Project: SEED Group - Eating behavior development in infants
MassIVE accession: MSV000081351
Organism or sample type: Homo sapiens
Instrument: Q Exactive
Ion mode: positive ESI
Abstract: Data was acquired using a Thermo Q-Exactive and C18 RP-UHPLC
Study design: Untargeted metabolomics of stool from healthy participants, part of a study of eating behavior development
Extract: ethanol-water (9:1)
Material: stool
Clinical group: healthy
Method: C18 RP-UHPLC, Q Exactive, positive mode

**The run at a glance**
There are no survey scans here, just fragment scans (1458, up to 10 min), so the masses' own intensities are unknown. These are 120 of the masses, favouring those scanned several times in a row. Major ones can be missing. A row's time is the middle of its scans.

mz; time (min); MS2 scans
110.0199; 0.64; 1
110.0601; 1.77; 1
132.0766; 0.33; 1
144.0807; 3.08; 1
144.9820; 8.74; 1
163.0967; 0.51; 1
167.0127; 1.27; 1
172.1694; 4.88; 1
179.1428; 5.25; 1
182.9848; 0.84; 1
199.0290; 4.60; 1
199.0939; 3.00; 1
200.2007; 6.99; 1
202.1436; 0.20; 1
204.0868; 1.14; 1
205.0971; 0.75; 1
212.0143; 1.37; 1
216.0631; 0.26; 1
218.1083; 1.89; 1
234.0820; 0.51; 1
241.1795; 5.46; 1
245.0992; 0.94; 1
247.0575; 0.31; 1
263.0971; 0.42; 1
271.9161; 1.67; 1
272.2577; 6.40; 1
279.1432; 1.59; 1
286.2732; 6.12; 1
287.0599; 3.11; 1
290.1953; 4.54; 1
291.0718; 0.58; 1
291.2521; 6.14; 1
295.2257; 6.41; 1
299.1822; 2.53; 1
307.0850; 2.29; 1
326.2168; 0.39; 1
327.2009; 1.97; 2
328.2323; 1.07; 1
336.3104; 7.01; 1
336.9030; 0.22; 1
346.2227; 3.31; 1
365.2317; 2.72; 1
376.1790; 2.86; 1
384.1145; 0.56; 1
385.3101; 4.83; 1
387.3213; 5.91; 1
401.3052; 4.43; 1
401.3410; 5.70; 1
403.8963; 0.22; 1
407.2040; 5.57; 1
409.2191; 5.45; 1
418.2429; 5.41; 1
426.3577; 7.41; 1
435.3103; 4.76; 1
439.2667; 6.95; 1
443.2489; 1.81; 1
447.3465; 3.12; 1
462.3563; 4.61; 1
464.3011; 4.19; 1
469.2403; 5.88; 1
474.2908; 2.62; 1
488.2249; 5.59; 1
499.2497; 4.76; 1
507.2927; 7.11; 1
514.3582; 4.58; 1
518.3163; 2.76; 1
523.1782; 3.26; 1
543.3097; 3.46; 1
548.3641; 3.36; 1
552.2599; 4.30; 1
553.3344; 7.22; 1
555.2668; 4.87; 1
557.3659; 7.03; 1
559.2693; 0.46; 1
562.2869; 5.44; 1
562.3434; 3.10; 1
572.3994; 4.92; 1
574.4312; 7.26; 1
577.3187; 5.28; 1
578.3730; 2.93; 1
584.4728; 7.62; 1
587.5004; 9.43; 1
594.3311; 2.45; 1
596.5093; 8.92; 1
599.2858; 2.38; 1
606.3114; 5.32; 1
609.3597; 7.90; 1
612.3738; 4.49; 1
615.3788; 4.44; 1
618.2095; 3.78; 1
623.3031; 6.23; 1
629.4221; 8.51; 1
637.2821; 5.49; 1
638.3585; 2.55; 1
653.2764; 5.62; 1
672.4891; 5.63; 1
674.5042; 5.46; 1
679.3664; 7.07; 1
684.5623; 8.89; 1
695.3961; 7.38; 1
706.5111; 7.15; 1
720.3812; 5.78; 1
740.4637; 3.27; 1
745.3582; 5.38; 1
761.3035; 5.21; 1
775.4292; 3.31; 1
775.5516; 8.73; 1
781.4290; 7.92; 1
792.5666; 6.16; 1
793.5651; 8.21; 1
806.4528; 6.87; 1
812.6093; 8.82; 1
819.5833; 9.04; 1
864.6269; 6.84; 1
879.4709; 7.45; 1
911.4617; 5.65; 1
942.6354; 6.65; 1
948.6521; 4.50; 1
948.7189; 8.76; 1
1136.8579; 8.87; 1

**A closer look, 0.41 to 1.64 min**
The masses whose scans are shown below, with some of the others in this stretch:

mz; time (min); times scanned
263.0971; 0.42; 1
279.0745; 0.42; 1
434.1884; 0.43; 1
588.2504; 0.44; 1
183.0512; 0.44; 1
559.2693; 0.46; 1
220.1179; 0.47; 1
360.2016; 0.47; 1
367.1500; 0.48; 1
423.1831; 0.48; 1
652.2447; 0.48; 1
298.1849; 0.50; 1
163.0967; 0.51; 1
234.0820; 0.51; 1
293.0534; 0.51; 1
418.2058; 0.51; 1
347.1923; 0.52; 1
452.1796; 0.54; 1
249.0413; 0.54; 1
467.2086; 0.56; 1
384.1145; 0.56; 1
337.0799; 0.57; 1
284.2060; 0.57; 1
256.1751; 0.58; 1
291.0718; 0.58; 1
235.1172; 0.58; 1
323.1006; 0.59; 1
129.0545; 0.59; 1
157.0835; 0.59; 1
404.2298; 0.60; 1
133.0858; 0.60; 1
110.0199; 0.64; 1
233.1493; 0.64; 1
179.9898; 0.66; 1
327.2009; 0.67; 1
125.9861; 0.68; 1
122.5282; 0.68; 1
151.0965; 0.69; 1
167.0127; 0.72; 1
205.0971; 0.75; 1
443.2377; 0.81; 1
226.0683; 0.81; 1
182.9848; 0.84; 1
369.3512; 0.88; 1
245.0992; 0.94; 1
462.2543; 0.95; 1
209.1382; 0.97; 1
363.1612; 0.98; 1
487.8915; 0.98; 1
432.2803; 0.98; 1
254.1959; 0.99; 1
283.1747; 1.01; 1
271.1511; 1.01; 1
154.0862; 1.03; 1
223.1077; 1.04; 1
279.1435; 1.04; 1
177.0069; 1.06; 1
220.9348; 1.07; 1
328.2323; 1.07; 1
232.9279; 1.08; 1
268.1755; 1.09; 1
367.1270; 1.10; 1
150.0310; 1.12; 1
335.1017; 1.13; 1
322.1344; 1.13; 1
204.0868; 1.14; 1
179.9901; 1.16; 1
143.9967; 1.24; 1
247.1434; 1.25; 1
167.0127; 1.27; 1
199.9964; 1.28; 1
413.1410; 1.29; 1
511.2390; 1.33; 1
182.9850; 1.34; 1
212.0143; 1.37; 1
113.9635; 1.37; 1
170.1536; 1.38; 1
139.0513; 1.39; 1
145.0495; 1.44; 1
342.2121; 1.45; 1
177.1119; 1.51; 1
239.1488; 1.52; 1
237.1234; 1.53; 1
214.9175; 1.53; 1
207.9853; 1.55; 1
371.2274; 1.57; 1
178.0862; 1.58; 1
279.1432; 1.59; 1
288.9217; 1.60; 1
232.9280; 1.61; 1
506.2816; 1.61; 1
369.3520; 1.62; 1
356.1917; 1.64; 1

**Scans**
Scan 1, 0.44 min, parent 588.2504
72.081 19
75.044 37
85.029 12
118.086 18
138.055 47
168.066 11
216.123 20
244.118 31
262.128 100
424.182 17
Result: C23H42NO16+; most likely C23H41NO16 as [M+H]+. No structure assigned.
Peak formulas, by exact mass:
  424.182: C17H30NO11+
  262.128: C11H20NO6+
  244.118: C11H18NO5+
  216.123: C10H18NO4+
  168.066: C8H10NO3+
  138.055: C7H8NO2+
  118.086: C5H12NO2+
  85.029: C4H5O2+
  75.044: C3H7O2+
  72.081: C4H10N+

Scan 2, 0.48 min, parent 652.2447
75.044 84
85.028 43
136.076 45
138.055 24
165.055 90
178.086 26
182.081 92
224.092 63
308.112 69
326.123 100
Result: Ion formula C27H42NO17+; adduct and structure open.
Peak formulas, by exact mass:
  326.123: C15H20NO7+
  308.112: C15H18NO6+
  224.092: C11H14NO4+
  182.081: C9H12NO3+
  178.086: C10H12NO2+
  165.055: C9H9O3+
  138.055: C7H8NO2+
  136.076: C8H10NO+
  85.028: C4H5O2+
  75.044: C3H7O2+

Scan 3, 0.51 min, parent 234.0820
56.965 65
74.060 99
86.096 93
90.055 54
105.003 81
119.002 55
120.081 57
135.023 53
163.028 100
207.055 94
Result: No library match. Formula: undetermined.

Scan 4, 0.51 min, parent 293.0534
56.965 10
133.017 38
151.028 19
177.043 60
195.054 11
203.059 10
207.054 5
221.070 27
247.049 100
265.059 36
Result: Likely calcium adduct ion: CaC9H17O8+.

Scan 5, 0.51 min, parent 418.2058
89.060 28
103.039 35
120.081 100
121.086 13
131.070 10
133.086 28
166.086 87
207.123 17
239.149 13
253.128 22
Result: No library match. Ranked ion formulas (unconfirmed): C19H32NO9+, score 0.53. If right, neutral C19H28O9, [M+NH4]+. If C19H32NO9+: peaks explained: 253.128 C10H21O7+, 239.149 C10H23O6+, 207.123 C9H19O5+, 166.086 C9H12NO2+, 131.070 C6H11O3+, 103.039 C4H7O3+, 89.060 C4H9O2+.

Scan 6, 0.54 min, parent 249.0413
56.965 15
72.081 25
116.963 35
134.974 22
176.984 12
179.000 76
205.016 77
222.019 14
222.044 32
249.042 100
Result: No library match. Formula: undetermined.

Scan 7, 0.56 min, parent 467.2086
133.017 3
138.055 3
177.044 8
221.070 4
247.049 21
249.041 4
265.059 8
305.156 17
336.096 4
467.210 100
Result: Ion formula C18H36NaO12+; adduct and structure open. This ion alone may not settle the call.

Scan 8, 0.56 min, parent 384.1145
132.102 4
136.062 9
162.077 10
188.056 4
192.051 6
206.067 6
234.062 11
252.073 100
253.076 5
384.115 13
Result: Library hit: S-N6-succinyladenosine; C14H17N5O8; [M+H]+; O=C(O)CC(Nc1ncnc2c1ncn2C1OC(CO)C(O)C1O)C(=O)O. Regioisomers cannot be ruled out by MS2. Compound class: Nucleosides, nucleotides, and analogues / Purine nucleosides.
Peak formulas, by exact mass:
  384.115: precursor
  252.073: C9H10N5O4+
  234.062: C9H8N5O3+
  206.067: C8H8N5O2+
  192.051: C7H6N5O2+
  188.056: C8H6N5O+
  162.077: C7H8N5+
  136.062: C5H6N5+ protonated adenine

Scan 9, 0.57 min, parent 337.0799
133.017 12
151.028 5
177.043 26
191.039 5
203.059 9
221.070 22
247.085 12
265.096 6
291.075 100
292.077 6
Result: Reads as metal adduct ion.

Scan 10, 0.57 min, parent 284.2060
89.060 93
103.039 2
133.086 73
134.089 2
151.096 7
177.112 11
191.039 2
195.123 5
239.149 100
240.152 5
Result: [M+NH4]+ of C12H26O6; best candidate, uncertain: 3,6,9,12,15-Pentaoxaheptadecan-1-ol, CCOCCOCCOCCOCCOCCO. Likely class: Organooxygen compounds.
Possible structures for C12H26O6 [M+NH4]+ (probability):
  3,6,9,12,15-Pentaoxaheptadecan-1-ol, CCOCCOCCOCCOCCOCCO (0.55)
  none of these (0.45)
Peak formulas, by exact mass:
  239.149: C10H23O6+ (C2H7N lost)
  195.123: C8H19O5+ (C4H11NO lost)
  151.096: C6H15O4+
  89.060: C4H9O2+

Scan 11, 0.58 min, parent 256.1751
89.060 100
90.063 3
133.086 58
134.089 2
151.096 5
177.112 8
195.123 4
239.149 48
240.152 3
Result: [M+NH4]+ of C10H22O6; probably pentaethylene glycol, OCCOCCOCCOCCOCCO or a near isomer. Likely class: Organooxygen compounds.
Possible structures for C10H22O6 [M+NH4]+ (probability):
  pentaethylene glycol, OCCOCCOCCOCCOCCO (0.46)
  none of these (0.54)
Peak formulas, by exact mass:
  239.149: C10H23O6+ (NH3 lost)
  177.112: C8H17O4+
  151.096: C6H15O4+
  89.060: C4H9O2+

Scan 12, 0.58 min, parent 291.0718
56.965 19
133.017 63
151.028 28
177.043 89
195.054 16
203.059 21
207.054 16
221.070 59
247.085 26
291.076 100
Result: Likely calcium adduct ion: CaC8H20O7Na+.

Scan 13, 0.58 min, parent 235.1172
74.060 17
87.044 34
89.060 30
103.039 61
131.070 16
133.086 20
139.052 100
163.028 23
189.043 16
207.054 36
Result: Best ion formula, uncertain: C10H19O6+. A better scan would help confirm this.

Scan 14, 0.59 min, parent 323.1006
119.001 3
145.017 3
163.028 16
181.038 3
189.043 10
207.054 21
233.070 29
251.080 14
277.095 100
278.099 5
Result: Reads as metal adduct ion.

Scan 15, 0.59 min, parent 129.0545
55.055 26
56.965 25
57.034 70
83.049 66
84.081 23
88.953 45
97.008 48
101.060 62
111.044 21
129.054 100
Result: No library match. Formula: undetermined. Precursor loses H2O to 111.044, CO to 101.060, CH2O2 to 83.049, C2H2O3 to 55.055. Low-mass fragments fit 111.044 C6H7O2+, 101.060 C5H9O2+, 83.049 C5H7O+, 57.034 C3H5O+, 55.055 C4H7+.

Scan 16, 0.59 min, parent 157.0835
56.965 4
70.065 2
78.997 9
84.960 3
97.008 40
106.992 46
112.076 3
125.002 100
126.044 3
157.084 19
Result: Best ion formula, uncertain: C6H14NaO3+. A better scan would help confirm this. Some main peaks are unassigned, so the spectrum may be mixed.

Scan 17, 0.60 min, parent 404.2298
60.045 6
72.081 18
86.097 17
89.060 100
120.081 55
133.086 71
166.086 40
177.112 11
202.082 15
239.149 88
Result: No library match. Formula: undetermined. Low-mass fragments fit 120.081 C8H10N+, 89.060 C4H9O2+, 86.097 C5H12N+, 72.081 C4H10N+, 60.045 C2H6NO+. Commonly read as 120.081 (phenylalanine immonium), 89.060 (polyethylene glycol unit), 86.097 (leucine or isoleucine immonium), though other structures fit.

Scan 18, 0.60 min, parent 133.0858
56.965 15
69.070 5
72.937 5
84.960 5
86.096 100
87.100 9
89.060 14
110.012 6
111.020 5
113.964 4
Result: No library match. Formula: undetermined. Low-mass fragments fit 89.060 C4H9O2+, 69.070 C5H9+.

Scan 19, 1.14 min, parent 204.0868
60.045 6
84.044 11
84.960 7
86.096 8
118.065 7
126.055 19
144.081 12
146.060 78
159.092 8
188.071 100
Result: Ion formula C8H14NO5+; adduct and structure open. A better scan would help confirm this. Some main peaks are unassigned, so the spectrum may be mixed.

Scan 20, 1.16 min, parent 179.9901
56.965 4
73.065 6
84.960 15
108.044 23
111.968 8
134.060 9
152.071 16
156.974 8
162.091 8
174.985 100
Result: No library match. Formula: undetermined.

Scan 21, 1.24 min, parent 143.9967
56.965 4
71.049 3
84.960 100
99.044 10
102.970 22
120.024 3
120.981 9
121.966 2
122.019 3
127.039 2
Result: Reads as inorganic or metal-containing ion. A better scan would help confirm this.

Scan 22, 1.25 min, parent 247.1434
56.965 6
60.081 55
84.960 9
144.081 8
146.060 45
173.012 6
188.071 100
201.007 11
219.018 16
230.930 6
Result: [M]+ of C14H19N2O2; best candidate, uncertain: Hypaphorine, C[N+](C)(C)C(Cc1c[nH]c2ccccc12)C(=O)O. A better scan would help confirm this.
Possible structures for C14H19N2O2 [M]+ (probability):
  Hypaphorine, C[N+](C)(C)C(Cc1c[nH]c2ccccc12)C(=O)O (0.50)
  none of these (0.50)
Peak formulas, by exact mass:
  188.071: C11H10NO2+ (C3H9N lost)
  146.060: C9H8NO+
  144.081: C10H10N+
  60.081: C3H10N+

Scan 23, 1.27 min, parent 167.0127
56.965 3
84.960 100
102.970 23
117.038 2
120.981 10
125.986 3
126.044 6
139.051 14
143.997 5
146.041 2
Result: Reads as inorganic or metal-containing ion.

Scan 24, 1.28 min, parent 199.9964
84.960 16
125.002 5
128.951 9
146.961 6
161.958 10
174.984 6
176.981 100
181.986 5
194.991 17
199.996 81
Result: Reads as inorganic or metal-containing ion.

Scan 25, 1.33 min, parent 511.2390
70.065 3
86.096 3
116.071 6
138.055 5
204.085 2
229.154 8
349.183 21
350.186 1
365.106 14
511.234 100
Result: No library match. Formula: undetermined. Low-mass fragments fit 116.071 C5H10NO2+, 86.096 C5H12N+, 70.065 C4H8N+. Commonly read as 86.096 (leucine or isoleucine immonium), 70.065 (proline immonium), though other structures fit.

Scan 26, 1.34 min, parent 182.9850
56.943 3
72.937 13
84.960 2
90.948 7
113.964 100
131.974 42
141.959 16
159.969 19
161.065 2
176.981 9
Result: Reads as inorganic or metal-containing ion.

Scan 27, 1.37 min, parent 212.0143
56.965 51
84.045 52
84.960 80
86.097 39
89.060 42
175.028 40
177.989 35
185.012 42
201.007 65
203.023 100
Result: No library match. Formula: undetermined.

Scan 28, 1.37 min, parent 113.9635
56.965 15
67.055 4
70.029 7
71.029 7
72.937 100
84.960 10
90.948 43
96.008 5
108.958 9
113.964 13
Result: Likely iron adduct ion: FeC2H4NO+.

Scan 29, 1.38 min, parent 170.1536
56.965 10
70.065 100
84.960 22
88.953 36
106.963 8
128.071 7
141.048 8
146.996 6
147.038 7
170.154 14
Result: C10H20NO+; most likely C10H19NO as [M+H]+. No structure assigned.
Peak formulas, by exact mass:
  170.154: precursor
  70.065: C4H8N+

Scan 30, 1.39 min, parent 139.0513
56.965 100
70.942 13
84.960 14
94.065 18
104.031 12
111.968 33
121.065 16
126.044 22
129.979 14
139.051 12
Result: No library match. Formula: undetermined.

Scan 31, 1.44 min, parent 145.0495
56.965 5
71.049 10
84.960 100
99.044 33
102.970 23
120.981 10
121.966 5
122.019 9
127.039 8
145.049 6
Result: Best ion formula, uncertain: C6H9O4+. Some main peaks are unassigned, so the spectrum may be mixed.

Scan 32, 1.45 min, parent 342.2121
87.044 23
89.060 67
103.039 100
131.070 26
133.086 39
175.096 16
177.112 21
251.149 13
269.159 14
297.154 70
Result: Tentatively CCOC(=O)COCCOCCOCCOCCOCCO or a related isomer (C14H28O8, [M+NH4]+).
Possible structures for C14H28O8 [M+NH4]+ (probability):
  CCOC(=O)COCCOCCOCCOCCOCCO (0.42)
  none of these (0.58)
Peak formulas, by exact mass:
  297.154: C12H25O8+ (C2H7N lost)
  269.159: C11H25O7+ (C3H7NO lost)
  251.149: C11H23O6+ (C3H9NO2 lost)
  177.112: C8H17O4+
  175.096: C8H15O4+
  131.070: C6H11O3+
  103.039: C4H7O3+
  89.060: C4H9O2+
  87.044: C4H7O2+

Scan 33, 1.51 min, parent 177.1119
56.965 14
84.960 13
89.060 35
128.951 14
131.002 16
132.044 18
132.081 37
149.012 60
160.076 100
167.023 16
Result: C8H17O4+; most likely C8H16O4 as [M+H]+. No structure assigned. Some main peaks are unassigned, so the spectrum may be mixed.

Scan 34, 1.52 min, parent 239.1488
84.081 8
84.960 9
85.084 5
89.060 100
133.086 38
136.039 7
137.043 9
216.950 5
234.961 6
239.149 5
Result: [M+H]+ of C10H22O6, probably pentaethylene glycol, OCCOCCOCCOCCOCCO. Likely class: Organooxygen compounds.
Possible structures for C10H22O6 [M+H]+ (probability):
  pentaethylene glycol, OCCOCCOCCOCCOCCO (0.85)
  none of these (0.15)
Peak formulas, by exact mass:
  239.149: precursor
  89.060: C4H9O2+

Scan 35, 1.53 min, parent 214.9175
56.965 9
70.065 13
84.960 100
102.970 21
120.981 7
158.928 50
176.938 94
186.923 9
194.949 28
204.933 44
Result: Reads as inorganic or metal-containing ion.

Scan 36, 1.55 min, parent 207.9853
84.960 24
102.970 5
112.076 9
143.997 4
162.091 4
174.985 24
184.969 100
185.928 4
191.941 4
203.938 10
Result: Likely calcium adduct ion: CaC6H6N3OS+.

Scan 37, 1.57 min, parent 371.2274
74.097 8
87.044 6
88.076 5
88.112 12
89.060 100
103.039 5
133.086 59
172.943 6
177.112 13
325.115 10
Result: [M+H]+ of C16H34O9, probably Octaethylene glycol, OCCOCCOCCOCCOCCOCCOCCOCCO.
Possible structures for C16H34O9 [M+H]+ (probability):
  Octaethylene glycol, OCCOCCOCCOCCOCCOCCOCCOCCO (0.82)
  none of these (0.18)
Peak formulas, by exact mass:
  177.112: C8H17O4+
  103.039: C4H7O3+
  89.060: C4H9O2+
  87.044: C4H7O2+

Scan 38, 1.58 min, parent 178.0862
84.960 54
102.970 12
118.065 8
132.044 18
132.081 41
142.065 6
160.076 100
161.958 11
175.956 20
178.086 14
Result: C10H12NO2+; most likely C10H11NO2 as [M+H]+. No structure assigned.
Peak formulas, by exact mass:
  178.086: precursor
  160.076: C10H10NO+ (H2O lost)
  142.065: C10H8N+ (2 H2O lost)
  132.081: C9H10N+ (CH2O2 lost)
  132.044: C8H6NO+ (C2H6O lost)
  118.065: C8H8N+ (C2H4O2 lost)

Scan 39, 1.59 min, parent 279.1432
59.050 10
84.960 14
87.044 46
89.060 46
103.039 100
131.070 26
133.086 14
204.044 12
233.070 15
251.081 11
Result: Best ion formula, uncertain: C12H23O7+. A better scan would help confirm this.
Possible structures for C12H22O7 [M+H]+ (probability):
  1,4,7,10,13,16-hexaoxacyclooctadecan-2-one, O=C1COCCOCCOCCOCCOCCO1 (0.26)
  none of these (0.74)
Peak formulas, by exact mass:
  131.070: C6H11O3+
  103.039: C4H7O3+
  89.060: C4H9O2+
  87.044: C4H7O2+
  59.050: C3H7O+

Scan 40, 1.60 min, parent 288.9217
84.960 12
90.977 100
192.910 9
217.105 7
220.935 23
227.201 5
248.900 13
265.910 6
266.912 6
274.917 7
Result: Reads as inorganic or metal-containing ion.

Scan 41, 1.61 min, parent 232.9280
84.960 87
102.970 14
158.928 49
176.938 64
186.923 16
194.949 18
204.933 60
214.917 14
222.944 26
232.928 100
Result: Reads as inorganic or metal-containing ion.

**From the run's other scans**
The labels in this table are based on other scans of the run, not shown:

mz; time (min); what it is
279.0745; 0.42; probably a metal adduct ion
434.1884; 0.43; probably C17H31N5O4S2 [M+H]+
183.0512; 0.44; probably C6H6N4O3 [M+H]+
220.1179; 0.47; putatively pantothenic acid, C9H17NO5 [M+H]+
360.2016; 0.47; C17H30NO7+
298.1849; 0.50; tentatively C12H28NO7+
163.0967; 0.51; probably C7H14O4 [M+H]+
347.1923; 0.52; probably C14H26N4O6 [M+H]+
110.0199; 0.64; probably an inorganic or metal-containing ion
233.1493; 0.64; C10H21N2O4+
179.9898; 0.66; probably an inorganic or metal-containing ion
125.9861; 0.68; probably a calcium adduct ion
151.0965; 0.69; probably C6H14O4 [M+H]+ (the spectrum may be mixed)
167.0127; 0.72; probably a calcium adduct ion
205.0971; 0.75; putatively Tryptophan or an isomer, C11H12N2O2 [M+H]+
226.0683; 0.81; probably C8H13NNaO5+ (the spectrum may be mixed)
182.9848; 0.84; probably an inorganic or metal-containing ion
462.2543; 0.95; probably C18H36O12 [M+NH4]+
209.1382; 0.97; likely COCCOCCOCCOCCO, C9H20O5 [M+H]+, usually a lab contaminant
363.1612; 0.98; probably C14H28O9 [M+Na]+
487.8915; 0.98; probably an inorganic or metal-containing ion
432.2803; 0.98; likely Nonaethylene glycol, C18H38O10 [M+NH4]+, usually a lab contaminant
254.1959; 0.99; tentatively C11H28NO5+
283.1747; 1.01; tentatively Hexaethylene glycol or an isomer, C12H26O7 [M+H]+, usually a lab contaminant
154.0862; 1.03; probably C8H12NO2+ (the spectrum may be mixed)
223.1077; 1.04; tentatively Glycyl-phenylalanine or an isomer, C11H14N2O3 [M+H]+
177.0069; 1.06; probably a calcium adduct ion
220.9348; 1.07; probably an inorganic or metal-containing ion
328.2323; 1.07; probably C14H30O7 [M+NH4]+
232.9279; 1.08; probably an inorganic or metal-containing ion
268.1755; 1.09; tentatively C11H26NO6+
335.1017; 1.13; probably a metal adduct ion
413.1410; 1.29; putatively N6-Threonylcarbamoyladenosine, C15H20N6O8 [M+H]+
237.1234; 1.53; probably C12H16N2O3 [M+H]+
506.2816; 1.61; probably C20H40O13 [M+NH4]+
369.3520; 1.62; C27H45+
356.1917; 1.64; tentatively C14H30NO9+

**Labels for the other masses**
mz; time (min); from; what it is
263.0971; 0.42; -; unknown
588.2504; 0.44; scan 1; probably C23H41NO16 [M+H]+
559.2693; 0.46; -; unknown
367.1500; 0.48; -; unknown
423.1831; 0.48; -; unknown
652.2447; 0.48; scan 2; C27H42NO17+
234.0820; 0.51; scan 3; unknown
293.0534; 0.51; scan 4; probably a calcium adduct ion
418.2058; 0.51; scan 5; unknown
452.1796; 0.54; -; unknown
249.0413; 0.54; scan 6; unknown
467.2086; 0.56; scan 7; probably C18H36NaO12+
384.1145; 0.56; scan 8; putatively S-N6-succinyladenosine, C14H17N5O8 [M+H]+
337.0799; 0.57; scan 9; probably a metal adduct ion
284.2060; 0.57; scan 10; tentatively 3,6,9,12,15-Pentaoxaheptadecan-1-ol, C12H26O6 [M+NH4]+, usually a lab contaminant
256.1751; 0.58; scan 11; likely pentaethylene glycol or an isomer, C10H22O6 [M+NH4]+, usually a lab contaminant
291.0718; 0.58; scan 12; probably a calcium adduct ion
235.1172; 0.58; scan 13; tentatively C10H19O6+
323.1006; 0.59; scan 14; probably a metal adduct ion
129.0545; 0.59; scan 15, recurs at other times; unknown (perhaps background, or a peak's tail)
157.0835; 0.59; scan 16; tentatively C6H14NaO3+ (the spectrum may be mixed)
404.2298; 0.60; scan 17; unknown
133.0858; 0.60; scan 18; unknown
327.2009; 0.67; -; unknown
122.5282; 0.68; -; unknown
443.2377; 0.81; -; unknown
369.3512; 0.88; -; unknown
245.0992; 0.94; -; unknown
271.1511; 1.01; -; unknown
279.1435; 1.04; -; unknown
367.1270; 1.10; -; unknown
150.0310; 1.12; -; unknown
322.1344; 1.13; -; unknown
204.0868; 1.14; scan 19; probably C8H14NO5+ (the spectrum may be mixed)
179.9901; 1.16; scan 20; unknown
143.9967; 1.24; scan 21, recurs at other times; probably an inorganic or metal-containing ion (perhaps background, or a peak's tail)
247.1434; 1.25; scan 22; tentatively Hypaphorine, C14H19N2O2 [M]+
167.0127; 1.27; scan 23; probably an inorganic or metal-containing ion
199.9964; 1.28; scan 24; probably an inorganic or metal-containing ion
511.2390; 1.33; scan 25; unknown
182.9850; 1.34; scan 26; probably an inorganic or metal-containing ion
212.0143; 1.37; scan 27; unknown
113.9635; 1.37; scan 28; probably an iron adduct ion
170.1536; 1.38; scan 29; probably C10H19NO [M+H]+
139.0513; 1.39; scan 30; unknown
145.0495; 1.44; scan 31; tentatively C6H9O4+ (the spectrum may be mixed)
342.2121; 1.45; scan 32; tentatively CCOC(=O)COCCOCCOCCOCCOCCO or an isomer, C14H28O8 [M+NH4]+, usually a lab contaminant
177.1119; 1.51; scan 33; probably C8H16O4 [M+H]+ (the spectrum may be mixed)
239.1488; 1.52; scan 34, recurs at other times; likely pentaethylene glycol, C10H22O6 [M+H]+, usually a lab contaminant (perhaps background, or a peak's tail)
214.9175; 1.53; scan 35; probably an inorganic or metal-containing ion
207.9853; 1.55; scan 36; probably a calcium adduct ion
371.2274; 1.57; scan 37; likely Octaethylene glycol, C16H34O9 [M+H]+, usually a lab contaminant
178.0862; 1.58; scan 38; probably C10H11NO2 [M+H]+
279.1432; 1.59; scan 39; tentatively C12H23O7+
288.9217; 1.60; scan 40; probably an inorganic or metal-containing ion
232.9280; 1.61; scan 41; probably an inorganic or metal-containing ion